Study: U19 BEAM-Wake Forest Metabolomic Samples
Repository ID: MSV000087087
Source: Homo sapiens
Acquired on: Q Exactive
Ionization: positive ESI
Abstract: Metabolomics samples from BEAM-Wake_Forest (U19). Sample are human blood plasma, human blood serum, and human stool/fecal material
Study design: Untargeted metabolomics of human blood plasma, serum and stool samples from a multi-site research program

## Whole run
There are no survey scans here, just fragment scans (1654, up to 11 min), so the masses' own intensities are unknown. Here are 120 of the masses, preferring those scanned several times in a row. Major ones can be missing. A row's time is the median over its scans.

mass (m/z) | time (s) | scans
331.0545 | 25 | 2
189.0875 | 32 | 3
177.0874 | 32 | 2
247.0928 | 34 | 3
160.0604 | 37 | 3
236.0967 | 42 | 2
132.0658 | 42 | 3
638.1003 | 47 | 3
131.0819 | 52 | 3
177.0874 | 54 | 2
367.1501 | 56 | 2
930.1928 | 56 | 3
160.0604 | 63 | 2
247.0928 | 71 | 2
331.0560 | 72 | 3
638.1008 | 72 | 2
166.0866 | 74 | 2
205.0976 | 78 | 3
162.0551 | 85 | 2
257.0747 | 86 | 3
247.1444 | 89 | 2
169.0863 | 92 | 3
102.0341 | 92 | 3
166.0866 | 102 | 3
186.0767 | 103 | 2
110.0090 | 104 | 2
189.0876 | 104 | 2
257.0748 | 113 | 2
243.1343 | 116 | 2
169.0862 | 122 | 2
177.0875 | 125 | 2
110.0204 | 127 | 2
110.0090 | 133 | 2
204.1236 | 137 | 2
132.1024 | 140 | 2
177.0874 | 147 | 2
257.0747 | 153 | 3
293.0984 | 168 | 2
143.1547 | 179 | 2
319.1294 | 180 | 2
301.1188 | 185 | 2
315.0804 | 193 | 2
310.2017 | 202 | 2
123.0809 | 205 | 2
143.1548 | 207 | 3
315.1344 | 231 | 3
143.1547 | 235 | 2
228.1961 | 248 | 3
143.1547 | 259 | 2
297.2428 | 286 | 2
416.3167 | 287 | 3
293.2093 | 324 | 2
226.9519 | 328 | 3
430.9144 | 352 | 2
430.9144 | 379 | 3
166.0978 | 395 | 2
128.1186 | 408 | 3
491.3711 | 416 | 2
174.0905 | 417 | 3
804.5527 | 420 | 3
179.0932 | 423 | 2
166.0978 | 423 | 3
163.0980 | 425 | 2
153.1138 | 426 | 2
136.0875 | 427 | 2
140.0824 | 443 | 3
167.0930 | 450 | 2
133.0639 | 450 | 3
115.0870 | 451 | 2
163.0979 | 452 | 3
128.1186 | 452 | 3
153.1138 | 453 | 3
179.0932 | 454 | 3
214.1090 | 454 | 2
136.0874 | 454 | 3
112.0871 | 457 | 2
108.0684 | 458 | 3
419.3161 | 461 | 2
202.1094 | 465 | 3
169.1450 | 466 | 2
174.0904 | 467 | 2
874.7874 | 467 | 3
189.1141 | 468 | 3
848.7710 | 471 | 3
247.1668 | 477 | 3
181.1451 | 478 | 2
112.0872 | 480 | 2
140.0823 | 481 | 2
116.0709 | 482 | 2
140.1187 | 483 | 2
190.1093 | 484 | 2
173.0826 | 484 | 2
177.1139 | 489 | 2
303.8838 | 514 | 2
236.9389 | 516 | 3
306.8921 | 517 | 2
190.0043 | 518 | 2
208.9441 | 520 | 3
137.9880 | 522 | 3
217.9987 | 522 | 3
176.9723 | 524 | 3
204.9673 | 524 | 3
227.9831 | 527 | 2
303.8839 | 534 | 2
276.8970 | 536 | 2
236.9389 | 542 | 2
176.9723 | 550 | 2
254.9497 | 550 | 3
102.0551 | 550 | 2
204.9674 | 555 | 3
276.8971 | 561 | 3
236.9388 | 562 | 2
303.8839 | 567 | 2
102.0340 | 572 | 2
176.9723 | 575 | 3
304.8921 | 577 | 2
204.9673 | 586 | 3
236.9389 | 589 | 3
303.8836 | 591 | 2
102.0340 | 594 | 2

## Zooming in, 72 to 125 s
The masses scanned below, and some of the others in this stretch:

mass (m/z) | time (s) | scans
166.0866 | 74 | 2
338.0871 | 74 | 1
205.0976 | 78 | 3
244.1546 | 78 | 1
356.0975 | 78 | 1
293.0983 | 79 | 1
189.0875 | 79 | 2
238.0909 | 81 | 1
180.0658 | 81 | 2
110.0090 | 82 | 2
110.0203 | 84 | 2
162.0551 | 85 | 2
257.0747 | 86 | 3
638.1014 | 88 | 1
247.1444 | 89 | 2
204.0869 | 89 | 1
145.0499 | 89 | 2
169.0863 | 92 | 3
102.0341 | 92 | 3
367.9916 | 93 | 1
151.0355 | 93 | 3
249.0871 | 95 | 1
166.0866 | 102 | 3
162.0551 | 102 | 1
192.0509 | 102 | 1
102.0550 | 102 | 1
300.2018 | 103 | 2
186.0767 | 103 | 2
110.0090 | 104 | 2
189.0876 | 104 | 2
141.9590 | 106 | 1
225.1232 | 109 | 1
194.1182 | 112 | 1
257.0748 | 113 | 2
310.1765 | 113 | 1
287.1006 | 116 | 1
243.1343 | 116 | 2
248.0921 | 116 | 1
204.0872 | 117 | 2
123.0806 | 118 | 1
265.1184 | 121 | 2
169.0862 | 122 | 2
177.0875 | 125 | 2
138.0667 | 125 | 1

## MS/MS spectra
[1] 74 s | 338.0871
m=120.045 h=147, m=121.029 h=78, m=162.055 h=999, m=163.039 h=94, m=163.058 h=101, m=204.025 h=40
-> Composition C15H16NO8+; not identified further. Estimated probability 0.97.
Fragment ions:
163.039 = C9H7O3+
162.055 = C9H8NO2+
121.029 = C7H5O2+
120.045 = C7H6NO+

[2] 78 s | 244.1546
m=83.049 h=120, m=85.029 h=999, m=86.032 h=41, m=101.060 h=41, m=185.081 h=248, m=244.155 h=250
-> Composition C12H22NO4+; not identified further. Estimated probability 1.00. Likely class: Fatty Acyls.
Fragment ions:
244.155 = precursor
185.081 = C9H13O4+
101.060 = C5H9O2+
85.029 = C4H5O2+
83.049 = C5H7O+

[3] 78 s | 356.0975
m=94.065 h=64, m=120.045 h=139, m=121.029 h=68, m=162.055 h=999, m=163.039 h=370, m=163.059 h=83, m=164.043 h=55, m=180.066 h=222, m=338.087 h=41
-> Composition C15H18NO9+; not identified further. Estimated probability 0.95. Likely class: Organooxygen compounds.
Fragment ions:
338.087 = C15H16NO8+
180.066 = C9H10NO3+
163.039 = C9H7O3+
162.055 = C9H8NO2+
121.029 = C7H5O2+
120.045 = C7H6NO+
94.065 = C6H8N+

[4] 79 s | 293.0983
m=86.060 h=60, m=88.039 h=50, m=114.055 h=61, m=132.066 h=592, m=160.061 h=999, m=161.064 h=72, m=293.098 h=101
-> Putatively EDTA (C10H16N2O8, [M+H]+): O=C(O)CN(CCN(CC(=O)O)CC(=O)O)CC(=O)O. (Carboxylic acids and derivatives).
Fragment ions:
293.098 = precursor
160.061 = C6H10NO4+ (piece *CCN(CC(=O)O)CC(=O)O)
132.066 = C5H10NO3+
114.055 = C5H8NO2+
88.039 = C3H6NO2+
86.060 = C4H8NO+

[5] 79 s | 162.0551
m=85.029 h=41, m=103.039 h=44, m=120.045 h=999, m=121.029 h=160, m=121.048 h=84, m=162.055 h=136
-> Likely 4-Acetamidobenzoic acid, CC(=O)Nc1ccc(C(=O)O)cc1 (C9H9NO3, [M+H-H2O]+). Estimated probability 0.87.
Candidates for C9H9NO3 [M+H-H2O]+, with the chance of each:
87% 4-Acetamidobenzoic acid, CC(=O)Nc1ccc(C(=O)O)cc1
13% none of these
Fragment ions:
162.055 = precursor
121.029 = C7H5O2+
120.045 = C7H6NO+
85.029 = C4H5O2+

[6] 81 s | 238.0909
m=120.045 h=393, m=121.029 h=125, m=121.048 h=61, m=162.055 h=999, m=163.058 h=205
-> [M+H]+ of C11H12N2O4; best candidate, uncertain: 2-[(4-acetamidobenzoyl)amino]acetic acid, CC(=O)Nc1ccc(C(=O)NCC(=O)O)cc1. Estimated probability 0.68. Likely class: Benzene and substituted derivatives. The selected precursor is its M+1 isotope peak.

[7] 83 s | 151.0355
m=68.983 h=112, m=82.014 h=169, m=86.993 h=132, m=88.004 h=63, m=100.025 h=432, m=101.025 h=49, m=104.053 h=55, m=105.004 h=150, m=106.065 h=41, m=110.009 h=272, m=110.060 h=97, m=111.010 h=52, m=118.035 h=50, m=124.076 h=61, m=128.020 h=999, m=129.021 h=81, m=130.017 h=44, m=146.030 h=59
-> Likely magnesium adduct ion: MgC5H7N2O2+. Estimated probability 0.79.

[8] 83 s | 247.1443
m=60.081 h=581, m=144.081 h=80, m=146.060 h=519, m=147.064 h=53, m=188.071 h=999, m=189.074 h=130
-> C14H18N2O2, seen as [M+H]+. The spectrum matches Hypaphorine, C[N+](C)(C)C(Cc1c[nH]c2ccccc12)C(=O)[O-] (MSI level 2). Compound class: Carboxylic acids and derivatives.
Fragment ions:
188.071 = C11H10NO2+
146.060 = C9H8NO+
144.081 = C10H10N+
60.081 = C3H10N+ protonated trimethylamine

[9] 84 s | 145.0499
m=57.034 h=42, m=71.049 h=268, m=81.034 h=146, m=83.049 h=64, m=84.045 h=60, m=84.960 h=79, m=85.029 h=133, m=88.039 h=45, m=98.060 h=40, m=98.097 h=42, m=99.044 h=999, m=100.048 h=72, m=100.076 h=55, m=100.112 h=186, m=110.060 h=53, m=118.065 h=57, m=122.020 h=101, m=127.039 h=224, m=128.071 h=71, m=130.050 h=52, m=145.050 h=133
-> Composition C6H9O4+; not identified further. Estimated probability 1.00.
Fragment ions:
145.050 = precursor
127.039 = C6H7O3+
99.044 = C5H7O2+
85.029 = C4H5O2+
83.049 = C5H7O+
81.034 = C5H5O+
71.049 = C4H7O+
57.034 = C3H5O+

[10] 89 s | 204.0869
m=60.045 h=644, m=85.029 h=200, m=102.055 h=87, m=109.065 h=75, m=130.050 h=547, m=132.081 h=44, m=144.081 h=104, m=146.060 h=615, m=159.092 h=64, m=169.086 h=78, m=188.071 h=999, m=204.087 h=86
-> Composition C8H14NO5+; not identified further. This scan alone may not settle the call. Some main peaks are unassigned, so the spectrum may be mixed.

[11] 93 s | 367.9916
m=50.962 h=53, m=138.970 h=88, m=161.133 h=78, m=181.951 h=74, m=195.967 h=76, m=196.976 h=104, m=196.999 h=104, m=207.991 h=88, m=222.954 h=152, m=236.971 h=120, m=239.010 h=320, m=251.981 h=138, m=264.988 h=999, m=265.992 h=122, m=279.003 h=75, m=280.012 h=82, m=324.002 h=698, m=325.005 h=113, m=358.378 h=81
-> Likely iron adduct ion: FeC9H14NO11+. Estimated probability 0.81.

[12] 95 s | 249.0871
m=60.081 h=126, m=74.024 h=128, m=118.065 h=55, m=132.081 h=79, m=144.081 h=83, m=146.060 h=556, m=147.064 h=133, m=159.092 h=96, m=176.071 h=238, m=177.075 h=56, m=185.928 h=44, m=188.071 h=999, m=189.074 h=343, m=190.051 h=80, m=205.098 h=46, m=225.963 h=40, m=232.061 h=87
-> Likely formula C12H12N2O4 ([M+H]+, ion C12H13N2O4+). Estimated probability 0.95.
Candidates for C12H12N2O4 [M+H]+, with the chance of each:
35% 3-(2-amino-2-carboxyethyl)indole-1-carboxylic acid, NC(Cc1cn(C(=O)O)c2ccccc12)C(=O)O
14% 2-(carboxyamino)-3-(1H-indol-3-yl)propanoic acid, O=C(O)NC(Cc1c[nH]c2ccccc12)C(=O)O
51% none of these
Fragment ions:
232.061 = C12H10NO4+
205.098 = C11H13N2O2+
190.051 = C10H8NO3+
188.071 = C11H10NO2+
176.071 = C10H10NO2+
159.092 = C10H11N2+
146.060 = C9H8NO+
144.081 = C10H10N+
132.081 = C9H10N+
118.065 = C8H8N+
74.024 = C2H4NO2+

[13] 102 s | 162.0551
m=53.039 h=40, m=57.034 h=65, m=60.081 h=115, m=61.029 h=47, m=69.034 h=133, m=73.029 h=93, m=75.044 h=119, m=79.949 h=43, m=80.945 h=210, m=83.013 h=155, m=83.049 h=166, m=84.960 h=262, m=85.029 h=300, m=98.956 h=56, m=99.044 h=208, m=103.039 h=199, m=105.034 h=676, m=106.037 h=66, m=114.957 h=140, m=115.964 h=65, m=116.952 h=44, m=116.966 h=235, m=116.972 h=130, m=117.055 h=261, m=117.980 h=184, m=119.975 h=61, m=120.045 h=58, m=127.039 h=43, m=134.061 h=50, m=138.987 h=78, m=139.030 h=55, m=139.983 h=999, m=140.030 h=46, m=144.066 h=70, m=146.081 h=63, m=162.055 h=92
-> Composition C9H8NO2+; not identified further. Some main peaks are unassigned, so the spectrum may be mixed.

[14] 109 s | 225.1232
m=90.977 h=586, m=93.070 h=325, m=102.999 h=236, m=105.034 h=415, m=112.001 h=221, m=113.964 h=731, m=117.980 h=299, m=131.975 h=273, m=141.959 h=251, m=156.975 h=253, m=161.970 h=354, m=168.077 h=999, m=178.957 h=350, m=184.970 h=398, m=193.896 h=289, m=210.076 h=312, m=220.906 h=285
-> Composition C11H17N2O3+; not identified further. This scan alone may not settle the call.

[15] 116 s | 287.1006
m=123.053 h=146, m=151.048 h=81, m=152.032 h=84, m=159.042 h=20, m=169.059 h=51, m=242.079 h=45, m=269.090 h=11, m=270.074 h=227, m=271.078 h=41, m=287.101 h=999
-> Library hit: Phenylacetylglutamine; C13H16N2O4; [M+Na]+; N=C(O)CCC(N=C(O)Cc1ccccc1)C(=O)O. A positional isomer or stereoisomer could give the same spectrum. Class: Organic acids and derivatives / Carboxylic acids and derivatives.
Fragment ions:
287.101 = precursor
270.074 = C13H13NNaO4+
169.059 = C5H10N2NaO3+
152.032 = C5H7NNaO3+
151.048 = C5H8N2NaO2+
123.053 = C4H8N2NaO+

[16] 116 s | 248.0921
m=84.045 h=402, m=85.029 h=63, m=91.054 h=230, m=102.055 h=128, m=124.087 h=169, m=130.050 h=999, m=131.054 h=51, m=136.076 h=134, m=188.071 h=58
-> Tentatively N-Phenylacetylglutamic acid, O=C(O)CCC(NC(=O)Cc1ccccc1)C(=O)O or a related isomer (C13H15NO5, [M+H-H2O]+). Estimated probability 0.61. Likely class: Carboxylic acids and derivatives.
Candidates for C13H15NO5 [M+H-H2O]+, with the chance of each:
43% N-Phenylacetylglutamic acid, O=C(O)CCC(NC(=O)Cc1ccccc1)C(=O)O
57% none of these
Fragment ions:
188.071 = C11H10NO2+
136.076 = C8H10NO+
130.050 = C5H8NO3+
102.055 = C4H8NO2+
91.054 = C7H7+
85.029 = C4H5O2+
84.045 = C4H6NO+

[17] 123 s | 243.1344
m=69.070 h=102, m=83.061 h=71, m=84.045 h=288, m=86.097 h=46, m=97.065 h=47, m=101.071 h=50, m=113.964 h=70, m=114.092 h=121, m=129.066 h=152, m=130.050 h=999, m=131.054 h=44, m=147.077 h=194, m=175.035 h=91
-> Likely formula C11H18N2O4 ([M+H]+, ion C11H19N2O4+). Estimated probability 0.73. Likely class: Carboxylic acids and derivatives.
Fragment ions:
147.077 = C5H11N2O3+
130.050 = C5H8NO3+
129.066 = C5H9N2O2+
114.092 = C6H12NO+
101.071 = C4H9N2O+
97.065 = C6H9O+
86.097 = C5H12N+
84.045 = C4H6NO+
83.061 = C4H7N2+
69.070 = C5H9+

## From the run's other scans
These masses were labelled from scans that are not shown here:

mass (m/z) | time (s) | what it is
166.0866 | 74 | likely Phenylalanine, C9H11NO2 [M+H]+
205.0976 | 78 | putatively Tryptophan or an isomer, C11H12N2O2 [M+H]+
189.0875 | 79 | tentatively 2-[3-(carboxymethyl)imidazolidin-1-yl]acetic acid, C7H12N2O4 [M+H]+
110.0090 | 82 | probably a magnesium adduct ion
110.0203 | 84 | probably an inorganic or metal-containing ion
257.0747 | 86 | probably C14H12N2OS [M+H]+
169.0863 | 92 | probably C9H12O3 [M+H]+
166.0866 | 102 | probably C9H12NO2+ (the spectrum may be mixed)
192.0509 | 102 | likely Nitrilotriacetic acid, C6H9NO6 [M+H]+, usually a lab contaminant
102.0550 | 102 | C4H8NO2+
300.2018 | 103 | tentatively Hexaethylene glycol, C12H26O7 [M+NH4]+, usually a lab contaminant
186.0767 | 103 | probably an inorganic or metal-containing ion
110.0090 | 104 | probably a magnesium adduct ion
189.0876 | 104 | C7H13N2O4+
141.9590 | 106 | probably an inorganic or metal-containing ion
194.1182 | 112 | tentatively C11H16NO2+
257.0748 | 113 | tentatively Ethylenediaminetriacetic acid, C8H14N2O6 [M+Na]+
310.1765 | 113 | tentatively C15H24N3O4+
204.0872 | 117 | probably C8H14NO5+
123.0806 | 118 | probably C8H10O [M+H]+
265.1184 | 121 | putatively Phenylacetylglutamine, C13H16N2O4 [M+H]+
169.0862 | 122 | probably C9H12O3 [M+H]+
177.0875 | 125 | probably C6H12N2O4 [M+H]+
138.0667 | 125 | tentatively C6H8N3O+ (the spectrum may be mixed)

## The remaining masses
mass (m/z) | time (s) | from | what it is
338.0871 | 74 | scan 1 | C15H16NO8+
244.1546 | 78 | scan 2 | C12H22NO4+
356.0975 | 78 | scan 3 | C15H18NO9+
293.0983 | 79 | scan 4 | putatively EDTA, C10H16N2O8 [M+H]+, usually a lab contaminant
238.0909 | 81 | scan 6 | perhaps an isotope peak of C11H13N2O4+
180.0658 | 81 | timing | probably [M+H]+ of the molecule that gives 162.0551 (likely 4-Acetamidobenzoic acid)
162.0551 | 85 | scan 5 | likely 4-Acetamidobenzoic acid, C9H9NO3 [M+H-H2O]+
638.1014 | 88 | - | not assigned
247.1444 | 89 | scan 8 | putatively Hypaphorine, C14H18N2O2 [M+H]+
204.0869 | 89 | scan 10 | probably C8H14NO5+ (the spectrum may be mixed)
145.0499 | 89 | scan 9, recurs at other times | C6H9O4+ (perhaps background, or a peak's tail)
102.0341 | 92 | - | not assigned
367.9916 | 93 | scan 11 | probably an iron adduct ion
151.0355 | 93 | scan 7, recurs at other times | probably a magnesium adduct ion (perhaps background, or a peak's tail)
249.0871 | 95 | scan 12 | probably C12H12N2O4 [M+H]+
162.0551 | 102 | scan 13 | probably C9H8NO2+ (the spectrum may be mixed)
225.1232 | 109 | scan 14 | probably C11H17N2O3+
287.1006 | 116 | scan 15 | putatively Phenylacetylglutamine, C13H16N2O4 [M+Na]+
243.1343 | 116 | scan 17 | probably C11H18N2O4 [M+H]+
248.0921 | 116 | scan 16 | tentatively N-Phenylacetylglutamic acid or an isomer, C13H15NO5 [M+H-H2O]+

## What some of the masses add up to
- At 85 s, 2 masses probably come from one molecule, likely 4-Acetamidobenzoic acid (C9H9NO3): 162.0551 [M+H-H2O]+ and 180.0658 [M+H]+.